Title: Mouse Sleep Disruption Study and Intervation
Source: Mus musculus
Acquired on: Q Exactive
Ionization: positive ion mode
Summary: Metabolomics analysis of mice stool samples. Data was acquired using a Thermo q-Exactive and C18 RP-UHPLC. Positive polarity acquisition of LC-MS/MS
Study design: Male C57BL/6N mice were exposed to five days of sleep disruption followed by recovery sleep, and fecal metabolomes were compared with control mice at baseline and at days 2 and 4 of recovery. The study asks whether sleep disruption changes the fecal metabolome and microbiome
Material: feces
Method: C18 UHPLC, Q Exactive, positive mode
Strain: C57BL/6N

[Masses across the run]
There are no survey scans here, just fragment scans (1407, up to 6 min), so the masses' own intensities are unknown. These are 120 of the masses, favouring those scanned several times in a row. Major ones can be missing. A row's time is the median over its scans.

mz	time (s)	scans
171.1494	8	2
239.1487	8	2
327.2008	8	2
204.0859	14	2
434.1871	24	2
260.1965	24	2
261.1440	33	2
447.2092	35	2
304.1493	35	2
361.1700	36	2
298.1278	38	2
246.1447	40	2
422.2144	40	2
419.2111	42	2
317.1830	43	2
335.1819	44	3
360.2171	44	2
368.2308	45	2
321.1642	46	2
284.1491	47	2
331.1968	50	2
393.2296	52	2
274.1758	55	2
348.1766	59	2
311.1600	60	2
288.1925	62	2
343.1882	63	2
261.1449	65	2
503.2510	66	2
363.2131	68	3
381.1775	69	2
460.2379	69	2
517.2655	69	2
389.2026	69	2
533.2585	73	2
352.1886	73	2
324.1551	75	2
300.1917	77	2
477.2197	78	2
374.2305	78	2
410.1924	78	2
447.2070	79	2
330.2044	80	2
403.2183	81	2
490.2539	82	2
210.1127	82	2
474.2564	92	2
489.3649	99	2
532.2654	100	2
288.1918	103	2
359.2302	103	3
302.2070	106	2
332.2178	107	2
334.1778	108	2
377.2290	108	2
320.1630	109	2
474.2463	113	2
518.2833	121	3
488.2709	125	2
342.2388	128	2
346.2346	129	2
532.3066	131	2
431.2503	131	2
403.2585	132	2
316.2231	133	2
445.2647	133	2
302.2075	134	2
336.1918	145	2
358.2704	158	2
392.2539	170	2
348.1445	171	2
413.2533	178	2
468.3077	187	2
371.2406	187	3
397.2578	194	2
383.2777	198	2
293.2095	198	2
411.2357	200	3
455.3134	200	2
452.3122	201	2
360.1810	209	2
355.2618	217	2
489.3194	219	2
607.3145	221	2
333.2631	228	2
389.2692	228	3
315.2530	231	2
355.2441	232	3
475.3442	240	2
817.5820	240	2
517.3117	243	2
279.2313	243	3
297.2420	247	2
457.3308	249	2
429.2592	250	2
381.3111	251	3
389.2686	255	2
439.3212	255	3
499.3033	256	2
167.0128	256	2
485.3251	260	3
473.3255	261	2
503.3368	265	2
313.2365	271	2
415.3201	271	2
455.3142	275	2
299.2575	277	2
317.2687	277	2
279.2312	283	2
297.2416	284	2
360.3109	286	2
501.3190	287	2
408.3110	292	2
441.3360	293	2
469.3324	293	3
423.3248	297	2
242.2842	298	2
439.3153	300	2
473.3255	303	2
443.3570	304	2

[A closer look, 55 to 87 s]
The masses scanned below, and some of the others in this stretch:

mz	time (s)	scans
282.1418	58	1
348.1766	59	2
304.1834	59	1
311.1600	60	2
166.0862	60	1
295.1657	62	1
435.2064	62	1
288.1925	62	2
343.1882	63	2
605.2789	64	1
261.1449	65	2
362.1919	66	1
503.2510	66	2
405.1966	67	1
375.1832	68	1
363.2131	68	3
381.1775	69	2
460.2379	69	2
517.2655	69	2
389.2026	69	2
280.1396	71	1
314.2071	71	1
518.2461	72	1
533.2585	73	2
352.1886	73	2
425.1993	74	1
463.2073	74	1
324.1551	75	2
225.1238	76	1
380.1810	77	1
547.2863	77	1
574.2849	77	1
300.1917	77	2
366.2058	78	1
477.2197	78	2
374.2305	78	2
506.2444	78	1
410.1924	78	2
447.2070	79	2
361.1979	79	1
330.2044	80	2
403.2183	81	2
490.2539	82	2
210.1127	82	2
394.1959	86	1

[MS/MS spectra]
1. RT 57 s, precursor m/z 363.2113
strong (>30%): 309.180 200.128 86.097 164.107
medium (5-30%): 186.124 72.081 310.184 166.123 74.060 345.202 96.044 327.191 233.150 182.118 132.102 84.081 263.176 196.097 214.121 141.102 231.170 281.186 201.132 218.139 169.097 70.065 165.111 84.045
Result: Ion C16H31N2O7+, likely [M+H]+ of C16H30N2O7; structure open. Confidence 0.97.
Fragment ions: m/z 70.065 C4H8N+; m/z 72.081 C4H10N+; m/z 74.060 C3H8NO+; m/z 84.045 C4H6NO+; m/z 84.081 C5H10N+; m/z 86.097 C5H12N+; m/z 96.044 C5H6NO+; m/z 132.102 C6H14NO2+; m/z 141.102 C7H13N2O+; m/z 164.107 C10H14NO+; m/z 166.123 C10H16NO+; m/z 169.097 C8H13N2O2+; m/z 182.118 C10H16NO2+; m/z 196.097 C10H14NO3+; m/z 200.128 C10H18NO3+; m/z 218.139 C10H20NO4+; m/z 231.170 C11H23N2O3+; m/z 233.150 C10H21N2O4+; m/z 263.176 C15H23N2O2+; m/z 281.186 C15H25N2O3+; m/z 309.180 C16H25N2O4+ (3 H2O lost); m/z 327.191 C16H27N2O5+ (2 H2O lost); m/z 345.202 C16H29N2O6+ (H2O lost)

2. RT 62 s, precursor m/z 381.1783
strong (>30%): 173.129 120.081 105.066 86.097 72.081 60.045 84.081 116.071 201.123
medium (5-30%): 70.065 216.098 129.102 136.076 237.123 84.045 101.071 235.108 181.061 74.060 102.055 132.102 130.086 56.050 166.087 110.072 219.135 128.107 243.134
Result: Ion C17H25N4O6+, likely [M+H]+ of C17H24N4O6; structure open. Confidence 0.98.
Candidates for C17H24N4O6 [M+H]+, with the chance of each: Ser-Gln-Phe, NC(=O)CCC(NC(=O)C(N)CO)C(=O)NC(Cc1ccccc1)C(=O)O: 45%; none of these: 55%
Fragment ions: m/z 56.050 C3H6N+; m/z 60.045 C2H6NO+; m/z 70.065 C4H8N+; m/z 72.081 C4H10N+; m/z 74.060 C3H8NO+; m/z 84.045 C4H6NO+; m/z 84.081 C5H10N+; m/z 86.097 C5H12N+; m/z 101.071 C4H9N2O+; m/z 102.055 C4H8NO2+; m/z 105.066 C3H9N2O2+; m/z 110.072 C5H8N3+; m/z 116.071 C5H10NO2+; m/z 128.107 C7H14NO+; m/z 130.086 C6H12NO2+; m/z 132.102 C6H14NO2+; m/z 136.076 C8H10NO+; m/z 166.087 C9H12NO2+; m/z 173.129 C8H17N2O2+; m/z 181.061 C8H9N2O3+; m/z 201.123 C9H17N2O3+; m/z 216.098 C8H14N3O4+; m/z 219.135 C9H19N2O4+; m/z 235.108 C12H15N2O3+; m/z 237.123 C12H17N2O3+; m/z 243.134 C11H19N2O4+

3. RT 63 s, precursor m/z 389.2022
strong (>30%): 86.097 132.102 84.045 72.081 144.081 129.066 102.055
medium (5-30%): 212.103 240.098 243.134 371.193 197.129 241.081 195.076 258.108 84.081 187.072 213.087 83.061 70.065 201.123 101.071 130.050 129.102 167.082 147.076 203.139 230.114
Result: Ion C16H29N4O7+, likely [M+H]+ of C16H28N4O7; structure open. Confidence 0.99.
Candidates for C16H28N4O7 [M+H]+, with the chance of each: Gln-Glu-Ile, CCC(C)C(NC(=O)C(CCC(=O)O)NC(=O)C(N)CCC(N)=O)C(=O)O: 6%; Glu-Gln-Ile, CCC(C)C(NC(=O)C(CCC(N)=O)NC(=O)C(N)CCC(=O)O)C(=O)O: 4%; none of these: 90%
Fragment ions: m/z 70.065 C4H8N+; m/z 72.081 C4H10N+; m/z 83.061 C4H7N2+; m/z 84.045 C4H6NO+; m/z 84.081 C5H10N+; m/z 86.097 C5H12N+; m/z 101.071 C4H9N2O+; m/z 102.055 C4H8NO2+; m/z 129.066 C5H9N2O2+; m/z 130.050 C5H8NO3+; m/z 132.102 C6H14NO2+; m/z 144.081 C10H10N+; m/z 147.076 C5H11N2O3+; m/z 167.082 C8H11N2O2+; m/z 187.072 C7H11N2O4+; m/z 195.076 C9H11N2O3+; m/z 197.129 C10H17N2O2+; m/z 201.123 C9H17N2O3+; m/z 203.139 C9H19N2O3+; m/z 212.103 C9H14N3O3+; m/z 213.087 C9H13N2O4+; m/z 230.114 C9H16N3O4+; m/z 240.098 C10H14N3O4+; m/z 241.081 C10H13N2O5+; m/z 243.134 C11H19N2O4+; m/z 258.108 C10H16N3O5+; m/z 371.193 C16H27N4O6+ (H2O lost)

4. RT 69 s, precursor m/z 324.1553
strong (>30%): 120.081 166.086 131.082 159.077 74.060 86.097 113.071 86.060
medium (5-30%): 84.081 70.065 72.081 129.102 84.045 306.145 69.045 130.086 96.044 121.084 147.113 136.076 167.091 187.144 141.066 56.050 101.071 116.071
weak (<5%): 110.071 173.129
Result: Composition C15H22N3O5+; not identified further. Confidence 1.00. Likely class: Carboxylic acids and derivatives. Possibly formed in the source.
Fragment ions: m/z 56.050 C3H6N+; m/z 69.045 C3H5N2+; m/z 70.065 C4H8N+; m/z 72.081 C4H10N+; m/z 74.060 C3H8NO+; m/z 84.045 C4H6NO+; m/z 84.081 C5H10N+; m/z 86.060 C4H8NO+; m/z 86.097 C5H12N+; m/z 96.044 C5H6NO+; m/z 101.071 C4H9N2O+; m/z 110.071 C5H8N3+; m/z 113.071 C5H9N2O+; m/z 116.071 C5H10NO2+; m/z 130.086 C6H12NO2+; m/z 131.082 C5H11N2O2+; m/z 136.076 C8H10NO+; m/z 141.066 C6H9N2O2+; m/z 147.113 C6H15N2O2+; m/z 159.077 C6H11N2O3+; m/z 166.086 C9H12NO2+; m/z 173.129 C8H17N2O2+; m/z 187.144 C9H19N2O2+; m/z 306.145 C15H20N3O4+ (H2O lost)

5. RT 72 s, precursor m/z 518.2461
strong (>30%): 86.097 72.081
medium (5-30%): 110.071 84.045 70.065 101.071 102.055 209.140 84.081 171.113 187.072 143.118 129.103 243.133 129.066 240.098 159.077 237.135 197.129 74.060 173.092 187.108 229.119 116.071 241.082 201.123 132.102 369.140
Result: Ion C21H36N5O10+, likely [M+H]+ of C21H35N5O10; structure open. Confidence 0.98.
Fragment ions: m/z 70.065 C4H8N+; m/z 72.081 C4H10N+; m/z 74.060 C3H8NO+; m/z 84.045 C4H6NO+; m/z 84.081 C5H10N+; m/z 86.097 C5H12N+; m/z 101.071 C4H9N2O+; m/z 102.055 C4H8NO2+; m/z 110.071 C5H8N3+; m/z 116.071 C5H10NO2+; m/z 129.066 C5H9N2O2+; m/z 132.102 C6H14NO2+; m/z 143.118 C7H15N2O+; m/z 159.077 C6H11N2O3+; m/z 171.113 C8H15N2O2+; m/z 173.092 C7H13N2O3+; m/z 187.072 C7H11N2O4+; m/z 187.108 C8H15N2O3+; m/z 197.129 C10H17N2O2+; m/z 201.123 C9H17N2O3+; m/z 209.140 C10H17N4O+; m/z 229.119 C10H17N2O4+; m/z 237.135 C11H17N4O2+; m/z 240.098 C10H14N3O4+; m/z 241.082 C10H13N2O5+; m/z 243.133 C11H19N2O4+; m/z 369.140 C15H21N4O7+

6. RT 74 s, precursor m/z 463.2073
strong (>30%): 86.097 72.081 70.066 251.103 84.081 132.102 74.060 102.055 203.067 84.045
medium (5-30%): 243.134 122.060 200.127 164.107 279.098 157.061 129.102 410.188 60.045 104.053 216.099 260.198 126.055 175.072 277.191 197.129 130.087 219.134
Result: Tentative formulas, best first: C23H31N2O8+, score 0.25. Fragments with one fitting formula: 157.061 C6H9N2O3+, 132.102 C6H14NO2+, 130.087 C6H12NO2+, 126.055 C6H8NO2+, 122.060 C7H8NO+, 102.055 C4H8NO2+, 86.097 C5H12N+, 84.081 C5H10N+, 84.045 C4H6NO+, 74.060 C3H8NO+, 72.081 C4H10N+, 70.066 C4H8N+, 60.045 C2H6NO+. Often a marker: 86.097 (leucine or isoleucine immonium), 84.081 (lysine or pipecolate immonium), 84.045 (glutamate or glutamine fragment); isomers are possible.

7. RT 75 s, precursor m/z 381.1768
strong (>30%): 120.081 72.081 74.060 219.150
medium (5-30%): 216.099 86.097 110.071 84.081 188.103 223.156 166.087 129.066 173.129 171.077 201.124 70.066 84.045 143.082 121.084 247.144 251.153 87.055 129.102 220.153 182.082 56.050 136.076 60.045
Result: Ion C17H25N4O6+, likely [M+H]+ of C17H24N4O6; structure open. Confidence 0.90.
Fragment ions: m/z 56.050 C3H6N+; m/z 60.045 C2H6NO+; m/z 70.066 C4H8N+; m/z 72.081 C4H10N+; m/z 74.060 C3H8NO+; m/z 84.045 C4H6NO+; m/z 84.081 C5H10N+; m/z 86.097 C5H12N+; m/z 87.055 C3H7N2O+; m/z 110.071 C5H8N3+; m/z 129.066 C5H9N2O2+; m/z 136.076 C8H10NO+; m/z 143.082 C6H11N2O2+; m/z 166.087 C9H12NO2+; m/z 171.077 C7H11N2O3+; m/z 173.129 C8H17N2O2+; m/z 182.082 C9H12NO3+; m/z 188.103 C7H14N3O3+; m/z 201.124 C9H17N2O3+; m/z 216.099 C8H14N3O4+; m/z 219.150 C13H19N2O+; m/z 223.156 C11H19N4O+; m/z 247.144 C14H19N2O2+; m/z 251.153 C14H21NO3+•

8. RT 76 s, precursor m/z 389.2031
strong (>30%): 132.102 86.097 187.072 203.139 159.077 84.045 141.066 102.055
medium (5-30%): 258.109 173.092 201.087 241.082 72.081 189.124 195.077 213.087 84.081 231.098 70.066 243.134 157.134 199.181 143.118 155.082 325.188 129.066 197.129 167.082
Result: Ion C16H29N4O7+, likely [M+H]+ of C16H28N4O7; structure open. Confidence 0.99.
Fragment ions: m/z 70.066 C4H8N+; m/z 72.081 C4H10N+; m/z 84.045 C4H6NO+; m/z 84.081 C5H10N+; m/z 86.097 C5H12N+; m/z 102.055 C4H8NO2+; m/z 129.066 C5H9N2O2+; m/z 132.102 C6H14NO2+; m/z 141.066 C6H9N2O2+; m/z 143.118 C7H15N2O+; m/z 155.082 C7H11N2O2+; m/z 157.134 C8H17N2O+; m/z 159.077 C6H11N2O3+; m/z 167.082 C8H11N2O2+; m/z 173.092 C7H13N2O3+; m/z 187.072 C7H11N2O4+; m/z 189.124 C8H17N2O3+; m/z 195.077 C9H11N2O3+; m/z 197.129 C10H17N2O2+; m/z 199.181 C11H23N2O+; m/z 201.087 C8H13N2O4+; m/z 203.139 C9H19N2O3+; m/z 213.087 C9H13N2O4+; m/z 231.098 C9H15N2O5+; m/z 241.082 C10H13N2O5+; m/z 243.134 C11H19N2O4+; m/z 258.109 C10H16N3O5+; m/z 325.188 C15H25N4O4+ (CH2O2 + H2O lost)

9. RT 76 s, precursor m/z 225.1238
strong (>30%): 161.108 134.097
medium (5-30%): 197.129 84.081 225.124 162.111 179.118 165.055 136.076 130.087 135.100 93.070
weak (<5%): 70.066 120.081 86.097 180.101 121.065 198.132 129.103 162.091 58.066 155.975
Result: Ion C11H17N2O3+, likely [M+H]+ of C11H16N2O3; structure open. Confidence 0.81. Likely class: Carboxylic acids and derivatives.
Candidates for C11H16N2O3 [M+H]+, with the chance of each: 2-amino-6-(2-formylpyrrol-1-yl)hexanoic acid, NC(CCCCn1cccc1C=O)C(=O)O: 20%; O=CNC(CCCCn1cccc1)C(=O)O (in silico): 5%; none of these: 75%
Fragment ions: m/z 70.066 C4H8N+; m/z 84.081 C5H10N+; m/z 86.097 C5H12N+; m/z 93.070 C7H9+; m/z 130.087 C6H12NO2+ (C5H5NO lost); m/z 134.097 C9H12N+ (C2H5NO3 lost); m/z 136.076 C8H10NO+ (C3H7NO2 lost); m/z 161.108 C10H13N2+ (CH2O2 + H2O lost); m/z 165.055 C9H9O3+ (C2H8N2 lost); m/z 179.118 C10H15N2O+ (CH2O2 lost); m/z 197.129 C10H17N2O2+ (CO lost); m/z 225.124 C11H17N2O3+ precursor

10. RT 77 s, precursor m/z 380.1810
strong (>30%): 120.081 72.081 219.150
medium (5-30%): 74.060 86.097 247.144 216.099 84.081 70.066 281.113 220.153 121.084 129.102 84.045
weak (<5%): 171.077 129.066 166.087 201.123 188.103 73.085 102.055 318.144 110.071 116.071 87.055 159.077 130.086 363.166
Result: Likely Val-Phe-Asp, CC(C)C(N)C(=O)NC(Cc1ccccc1)C(=O)NC(CC(=O)O)C(=O)O or a close isomer (C18H25N3O6, [M+H]+). Confidence 0.70. Likely class: Polypeptides.
Fragment ions: m/z 70.066 C4H8N+; m/z 72.081 C4H10N+; m/z 74.060 C3H8NO+; m/z 84.045 C4H6NO+; m/z 84.081 C5H10N+; m/z 86.097 C5H12N+; m/z 129.066 C5H9N2O2+; m/z 166.087 C9H12NO2+; m/z 171.077 C7H11N2O3+; m/z 216.099 C8H14N3O4+; m/z 219.150 C13H19N2O+; m/z 247.144 C14H19N2O2+; m/z 281.113 C13H17N2O5+ (C5H9NO lost)

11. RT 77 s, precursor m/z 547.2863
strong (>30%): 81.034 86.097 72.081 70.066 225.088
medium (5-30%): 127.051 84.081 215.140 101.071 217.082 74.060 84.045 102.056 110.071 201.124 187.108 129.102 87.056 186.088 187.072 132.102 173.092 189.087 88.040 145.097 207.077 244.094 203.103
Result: Tentative formulas, best first: C25H43N2O11+, score 0.23. Fragments with one fitting formula: 145.097 C6H13N2O2+, 102.056 C4H8NO2+, 101.071 C4H9N2O+, 88.040 C3H6NO2+, 87.056 C3H7N2O+, 86.097 C5H12N+, 84.081 C5H10N+, 84.045 C4H6NO+, 81.034 C5H5O+, 74.060 C3H8NO+, 72.081 C4H10N+, 70.066 C4H8N+. Often a marker: 86.097 (leucine or isoleucine immonium), 84.081 (lysine or pipecolate immonium), 84.045 (glutamate or glutamine fragment); isomers are possible.

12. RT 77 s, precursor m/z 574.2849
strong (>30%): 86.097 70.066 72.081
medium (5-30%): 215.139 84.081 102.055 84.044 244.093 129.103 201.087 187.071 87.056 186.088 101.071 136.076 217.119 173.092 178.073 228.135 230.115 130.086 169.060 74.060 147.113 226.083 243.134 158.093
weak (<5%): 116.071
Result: Fragments with one fitting formula: 173.092 C7H13N2O3+, 147.113 C6H15N2O2+, 130.086 C6H12NO2+, 102.055 C4H8NO2+, 101.071 C4H9N2O+, 87.056 C3H7N2O+, 86.097 C5H12N+, 84.081 C5H10N+, 84.044 C4H6NO+, 74.060 C3H8NO+, 72.081 C4H10N+, 70.066 C4H8N+. Often a marker: 86.097 (leucine or isoleucine immonium), 84.081 (lysine or pipecolate immonium), 84.044 (glutamate or glutamine fragment); isomers are possible.

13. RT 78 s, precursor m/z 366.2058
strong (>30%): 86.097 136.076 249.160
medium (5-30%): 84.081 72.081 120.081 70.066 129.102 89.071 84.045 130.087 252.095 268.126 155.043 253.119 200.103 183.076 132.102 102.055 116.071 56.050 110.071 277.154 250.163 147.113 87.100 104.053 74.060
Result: Tentative formulas, best first: C15H32N3O5S+, score 0.09. Fragments with one fitting formula: 147.113 C6H15N2O2+, 136.076 C8H10NO+, 132.102 C6H14NO2+, 130.087 C6H12NO2+, 116.071 C5H10NO2+, 102.055 C4H8NO2+, 89.071 C3H9N2O+, 86.097 C5H12N+, 84.081 C5H10N+, 84.045 C4H6NO+, 74.060 C3H8NO+, 72.081 C4H10N+, 70.066 C4H8N+, 56.050 C3H6N+. Often a marker: 136.076 (tyrosine immonium), 86.097 (leucine or isoleucine immonium), 84.081 (lysine or pipecolate immonium); isomers are possible.

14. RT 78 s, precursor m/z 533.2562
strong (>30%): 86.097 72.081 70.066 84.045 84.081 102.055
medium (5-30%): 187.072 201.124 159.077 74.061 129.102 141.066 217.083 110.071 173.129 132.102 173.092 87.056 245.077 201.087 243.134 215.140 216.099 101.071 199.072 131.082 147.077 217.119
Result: Tentative formulas, best first: C20H41N2O14+, score 0.11. Fragments with one fitting formula: 173.092 C7H13N2O3+, 147.077 C5H11N2O3+, 141.066 C6H9N2O2+, 132.102 C6H14NO2+, 131.082 C5H11N2O2+, 102.055 C4H8NO2+, 101.071 C4H9N2O+, 87.056 C3H7N2O+, 86.097 C5H12N+, 84.081 C5H10N+, 84.045 C4H6NO+, 74.061 C3H8NO+, 72.081 C4H10N+, 70.066 C4H8N+. Often a marker: 86.097 (leucine or isoleucine immonium), 84.081 (lysine or pipecolate immonium), 84.045 (glutamate or glutamine fragment); isomers are possible.

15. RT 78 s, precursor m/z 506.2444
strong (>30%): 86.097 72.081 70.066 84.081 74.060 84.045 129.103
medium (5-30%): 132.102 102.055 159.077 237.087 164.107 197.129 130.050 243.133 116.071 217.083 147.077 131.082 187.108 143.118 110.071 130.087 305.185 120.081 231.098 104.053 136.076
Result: Fragments with one fitting formula: 164.107 C10H14NO+, 147.077 C5H11N2O3+, 131.082 C5H11N2O2+, 130.087 C6H12NO2+, 130.050 C5H8NO3+, 116.071 C5H10NO2+, 102.055 C4H8NO2+, 86.097 C5H12N+, 84.081 C5H10N+, 84.045 C4H6NO+, 74.060 C3H8NO+, 72.081 C4H10N+, 70.066 C4H8N+. Often a marker: 86.097 (leucine or isoleucine immonium), 84.081 (lysine or pipecolate immonium), 84.045 (glutamate or glutamine fragment); isomers are possible.

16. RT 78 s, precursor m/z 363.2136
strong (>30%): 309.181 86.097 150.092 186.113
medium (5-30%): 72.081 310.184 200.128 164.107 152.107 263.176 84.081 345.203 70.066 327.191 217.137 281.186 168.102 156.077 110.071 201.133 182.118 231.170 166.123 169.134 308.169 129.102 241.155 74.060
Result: Ion C16H31N2O7+, likely [M+H]+ of C16H30N2O7; structure open. Confidence 0.90. Likely class: Carboxylic acids and derivatives.
Fragment ions: m/z 70.066 C4H8N+; m/z 72.081 C4H10N+; m/z 74.060 C3H8NO+; m/z 84.081 C5H10N+; m/z 86.097 C5H12N+; m/z 150.092 C9H12NO+; m/z 152.107 C9H14NO+; m/z 164.107 C10H14NO+; m/z 166.123 C10H16NO+; m/z 168.102 C9H14NO2+; m/z 169.134 C9H17N2O+; m/z 182.118 C10H16NO2+; m/z 186.113 C9H16NO3+; m/z 200.128 C10H18NO3+; m/z 231.170 C11H23N2O3+; m/z 241.155 C12H21N2O3+; m/z 263.176 C15H23N2O2+; m/z 281.186 C15H25N2O3+; m/z 309.181 C16H25N2O4+ (3 H2O lost); m/z 327.191 C16H27N2O5+ (2 H2O lost); m/z 345.203 C16H29N2O6+ (H2O lost)

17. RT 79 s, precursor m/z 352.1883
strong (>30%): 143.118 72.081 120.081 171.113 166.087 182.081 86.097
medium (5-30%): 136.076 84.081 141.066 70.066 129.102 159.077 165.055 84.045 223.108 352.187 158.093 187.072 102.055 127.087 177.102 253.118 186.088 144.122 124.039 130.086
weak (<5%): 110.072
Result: [M+H]+ of C17H25N3O5; a weak lead is Ala-Val-Tyr, CC(N)C(=O)NC(C(=O)NC(Cc1ccc(O)cc1)C(=O)O)C(C)C or something close to it. Confidence 0.51.
Fragment ions: m/z 70.066 C4H8N+; m/z 72.081 C4H10N+; m/z 84.045 C4H6NO+; m/z 84.081 C5H10N+; m/z 86.097 C5H12N+; m/z 102.055 C4H8NO2+; m/z 110.072 C5H8N3+; m/z 124.039 C6H6NO2+; m/z 127.087 C6H11N2O+; m/z 130.086 C6H12NO2+; m/z 136.076 C8H10NO+; m/z 141.066 C6H9N2O2+; m/z 143.118 C7H15N2O+; m/z 158.093 C6H12N3O2+; m/z 159.077 C6H11N2O3+; m/z 165.055 C9H9O3+; m/z 166.087 C9H12NO2+; m/z 171.113 C8H15N2O2+; m/z 177.102 C10H13N2O+; m/z 182.081 C9H12NO3+; m/z 186.088 C7H12N3O3+; m/z 187.072 C7H11N2O4+; m/z 223.108 C11H15N2O3+; m/z 253.118 C12H17N2O4+ (C5H9NO lost); m/z 352.187 C17H26N3O5+ precursor

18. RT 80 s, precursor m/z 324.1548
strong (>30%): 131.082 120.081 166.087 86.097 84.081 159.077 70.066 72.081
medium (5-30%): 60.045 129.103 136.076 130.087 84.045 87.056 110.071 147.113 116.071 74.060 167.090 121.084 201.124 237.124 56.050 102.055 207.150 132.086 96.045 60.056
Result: [M+H]+ of C15H21N3O5; a weak lead is Gly-Thr-Phe, CC(O)C(NC(=O)CN)C(=O)NC(Cc1ccccc1)C(=O)O or something close to it. Confidence 0.60. Likely class: Carboxylic acids and derivatives.
Fragment ions: m/z 56.050 C3H6N+; m/z 60.045 C2H6NO+; m/z 70.066 C4H8N+; m/z 72.081 C4H10N+; m/z 74.060 C3H8NO+; m/z 84.045 C4H6NO+; m/z 84.081 C5H10N+; m/z 86.097 C5H12N+; m/z 87.056 C3H7N2O+; m/z 96.045 C5H6NO+; m/z 102.055 C4H8NO2+; m/z 110.071 C5H8N3+; m/z 116.071 C5H10NO2+; m/z 130.087 C6H12NO2+; m/z 131.082 C5H11N2O2+; m/z 136.076 C8H10NO+; m/z 147.113 C6H15N2O2+; m/z 159.077 C6H11N2O3+; m/z 166.087 C9H12NO2+; m/z 201.124 C9H17N2O3+; m/z 207.150 C12H19N2O+; m/z 237.124 C12H17N2O3+ (C3H5NO2 lost)

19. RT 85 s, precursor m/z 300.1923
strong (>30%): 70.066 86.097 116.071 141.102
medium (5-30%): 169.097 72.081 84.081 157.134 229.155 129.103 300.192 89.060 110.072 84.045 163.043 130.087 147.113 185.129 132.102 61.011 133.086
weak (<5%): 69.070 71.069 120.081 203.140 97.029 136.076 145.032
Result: Ion C14H26N3O4+, likely [M+H]+ of C14H25N3O4; structure open. Confidence 0.97. Likely class: Carboxylic acids and derivatives.
Candidates for C14H25N3O4 [M+H]+, with the chance of each: Ala-Ile-Pro, CCC(C)C(NC(=O)C(C)N)C(=O)N1CCCC1C(=O)O: 17%; Ile-Ala-Pro, CCC(C)C(N)C(=O)NC(C)C(=O)N1CCCC1C(=O)O: 7%; Leu-Ala-Pro, CC(C)CC(N)C(=O)NC(C)C(=O)N1CCCC1C(=O)O: 6%; none of these: 70%
Fragment ions: m/z 69.070 C5H9+; m/z 70.066 C4H8N+; m/z 72.081 C4H10N+; m/z 84.045 C4H6NO+; m/z 84.081 C5H10N+; m/z 86.097 C5H12N+; m/z 97.029 C5H5O2+; m/z 110.072 C5H8N3+; m/z 116.071 C5H10NO2+; m/z 130.087 C6H12NO2+; m/z 132.102 C6H14NO2+; m/z 136.076 C8H10NO+; m/z 141.102 C7H13N2O+; m/z 147.113 C6H15N2O2+; m/z 157.134 C8H17N2O+; m/z 169.097 C8H13N2O2+; m/z 185.129 C9H17N2O2+; m/z 203.140 C9H19N2O3+ (C5H7NO lost); m/z 229.155 C11H21N2O3+ (C3H5NO lost); m/z 300.192 C14H26N3O4+ precursor

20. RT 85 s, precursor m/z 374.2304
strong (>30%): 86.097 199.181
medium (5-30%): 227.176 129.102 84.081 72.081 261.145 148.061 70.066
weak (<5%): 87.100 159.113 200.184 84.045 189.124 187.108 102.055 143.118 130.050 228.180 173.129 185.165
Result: [M+H]+ of C17H31N3O6; a weak lead is Ile-Ile-Glu, CCC(C)C(N)C(=O)NC(C(=O)NC(CCC(=O)O)C(=O)O)C(C)CC or something close to it. Confidence 0.51.
Candidates for C17H31N3O6 [M+H]+, with the chance of each: Ile-Ile-Glu, CCC(C)C(N)C(=O)NC(C(=O)NC(CCC(=O)O)C(=O)O)C(C)CC: 16%; Leu-Leu-Glu, CC(C)CC(N)C(=O)NC(CC(C)C)C(=O)NC(CCC(=O)O)C(=O)O: 10%; Ile-Leu-Glu, CCC(C)C(N)C(=O)NC(CC(C)C)C(=O)NC(CCC(=O)O)C(=O)O: 7%; Leu-Ile-Glu, CCC(C)C(NC(=O)C(N)CC(C)C)C(=O)NC(CCC(=O)O)C(=O)O: 5%; none of these: 62%
Fragment ions: m/z 70.066 C4H8N+; m/z 72.081 C4H10N+; m/z 84.081 C5H10N+; m/z 86.097 C5H12N+; m/z 148.061 C5H10NO4+; m/z 159.113 C7H15N2O2+; m/z 199.181 C11H23N2O+; m/z 227.176 C12H23N2O2+; m/z 261.145 C11H21N2O5+

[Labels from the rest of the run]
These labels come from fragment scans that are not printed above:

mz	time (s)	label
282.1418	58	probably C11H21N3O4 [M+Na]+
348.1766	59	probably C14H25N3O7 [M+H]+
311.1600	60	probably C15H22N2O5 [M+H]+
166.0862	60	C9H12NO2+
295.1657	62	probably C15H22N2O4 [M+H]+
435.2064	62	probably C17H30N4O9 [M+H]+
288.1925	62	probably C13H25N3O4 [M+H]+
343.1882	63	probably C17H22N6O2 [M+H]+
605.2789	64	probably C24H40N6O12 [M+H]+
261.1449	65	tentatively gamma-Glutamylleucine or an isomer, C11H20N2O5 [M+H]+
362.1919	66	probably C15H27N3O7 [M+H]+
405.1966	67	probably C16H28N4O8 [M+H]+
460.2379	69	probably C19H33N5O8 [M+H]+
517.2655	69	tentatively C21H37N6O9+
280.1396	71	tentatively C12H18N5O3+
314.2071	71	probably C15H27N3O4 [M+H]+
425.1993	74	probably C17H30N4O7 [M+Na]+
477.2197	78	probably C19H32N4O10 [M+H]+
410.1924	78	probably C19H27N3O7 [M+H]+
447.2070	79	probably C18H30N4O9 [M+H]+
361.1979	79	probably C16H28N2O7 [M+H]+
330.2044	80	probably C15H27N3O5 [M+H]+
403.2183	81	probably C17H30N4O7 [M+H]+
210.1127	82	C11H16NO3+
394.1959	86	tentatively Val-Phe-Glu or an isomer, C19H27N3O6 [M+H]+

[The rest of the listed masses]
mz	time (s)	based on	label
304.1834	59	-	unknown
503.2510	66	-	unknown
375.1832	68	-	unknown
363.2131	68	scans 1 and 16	probably C16H30N2O7 [M+H]+
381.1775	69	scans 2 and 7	probably C17H24N4O6 [M+H]+
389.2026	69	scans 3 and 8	probably C16H28N4O7 [M+H]+
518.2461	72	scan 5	probably C21H35N5O10 [M+H]+
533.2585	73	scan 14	unknown
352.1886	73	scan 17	tentatively Ala-Val-Tyr or an isomer, C17H25N3O5 [M+H]+
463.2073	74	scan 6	unknown
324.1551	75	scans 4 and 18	tentatively Gly-Thr-Phe or an isomer, C15H21N3O5 [M+H]+
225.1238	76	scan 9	probably C11H16N2O3 [M+H]+
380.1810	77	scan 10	likely Val-Phe-Asp or an isomer, C18H25N3O6 [M+H]+
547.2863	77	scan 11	unknown
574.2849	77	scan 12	unknown
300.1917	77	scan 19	probably C14H25N3O4 [M+H]+
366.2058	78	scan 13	unknown
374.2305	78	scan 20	tentatively Ile-Ile-Glu or an isomer, C17H31N3O6 [M+H]+
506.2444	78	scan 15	unknown
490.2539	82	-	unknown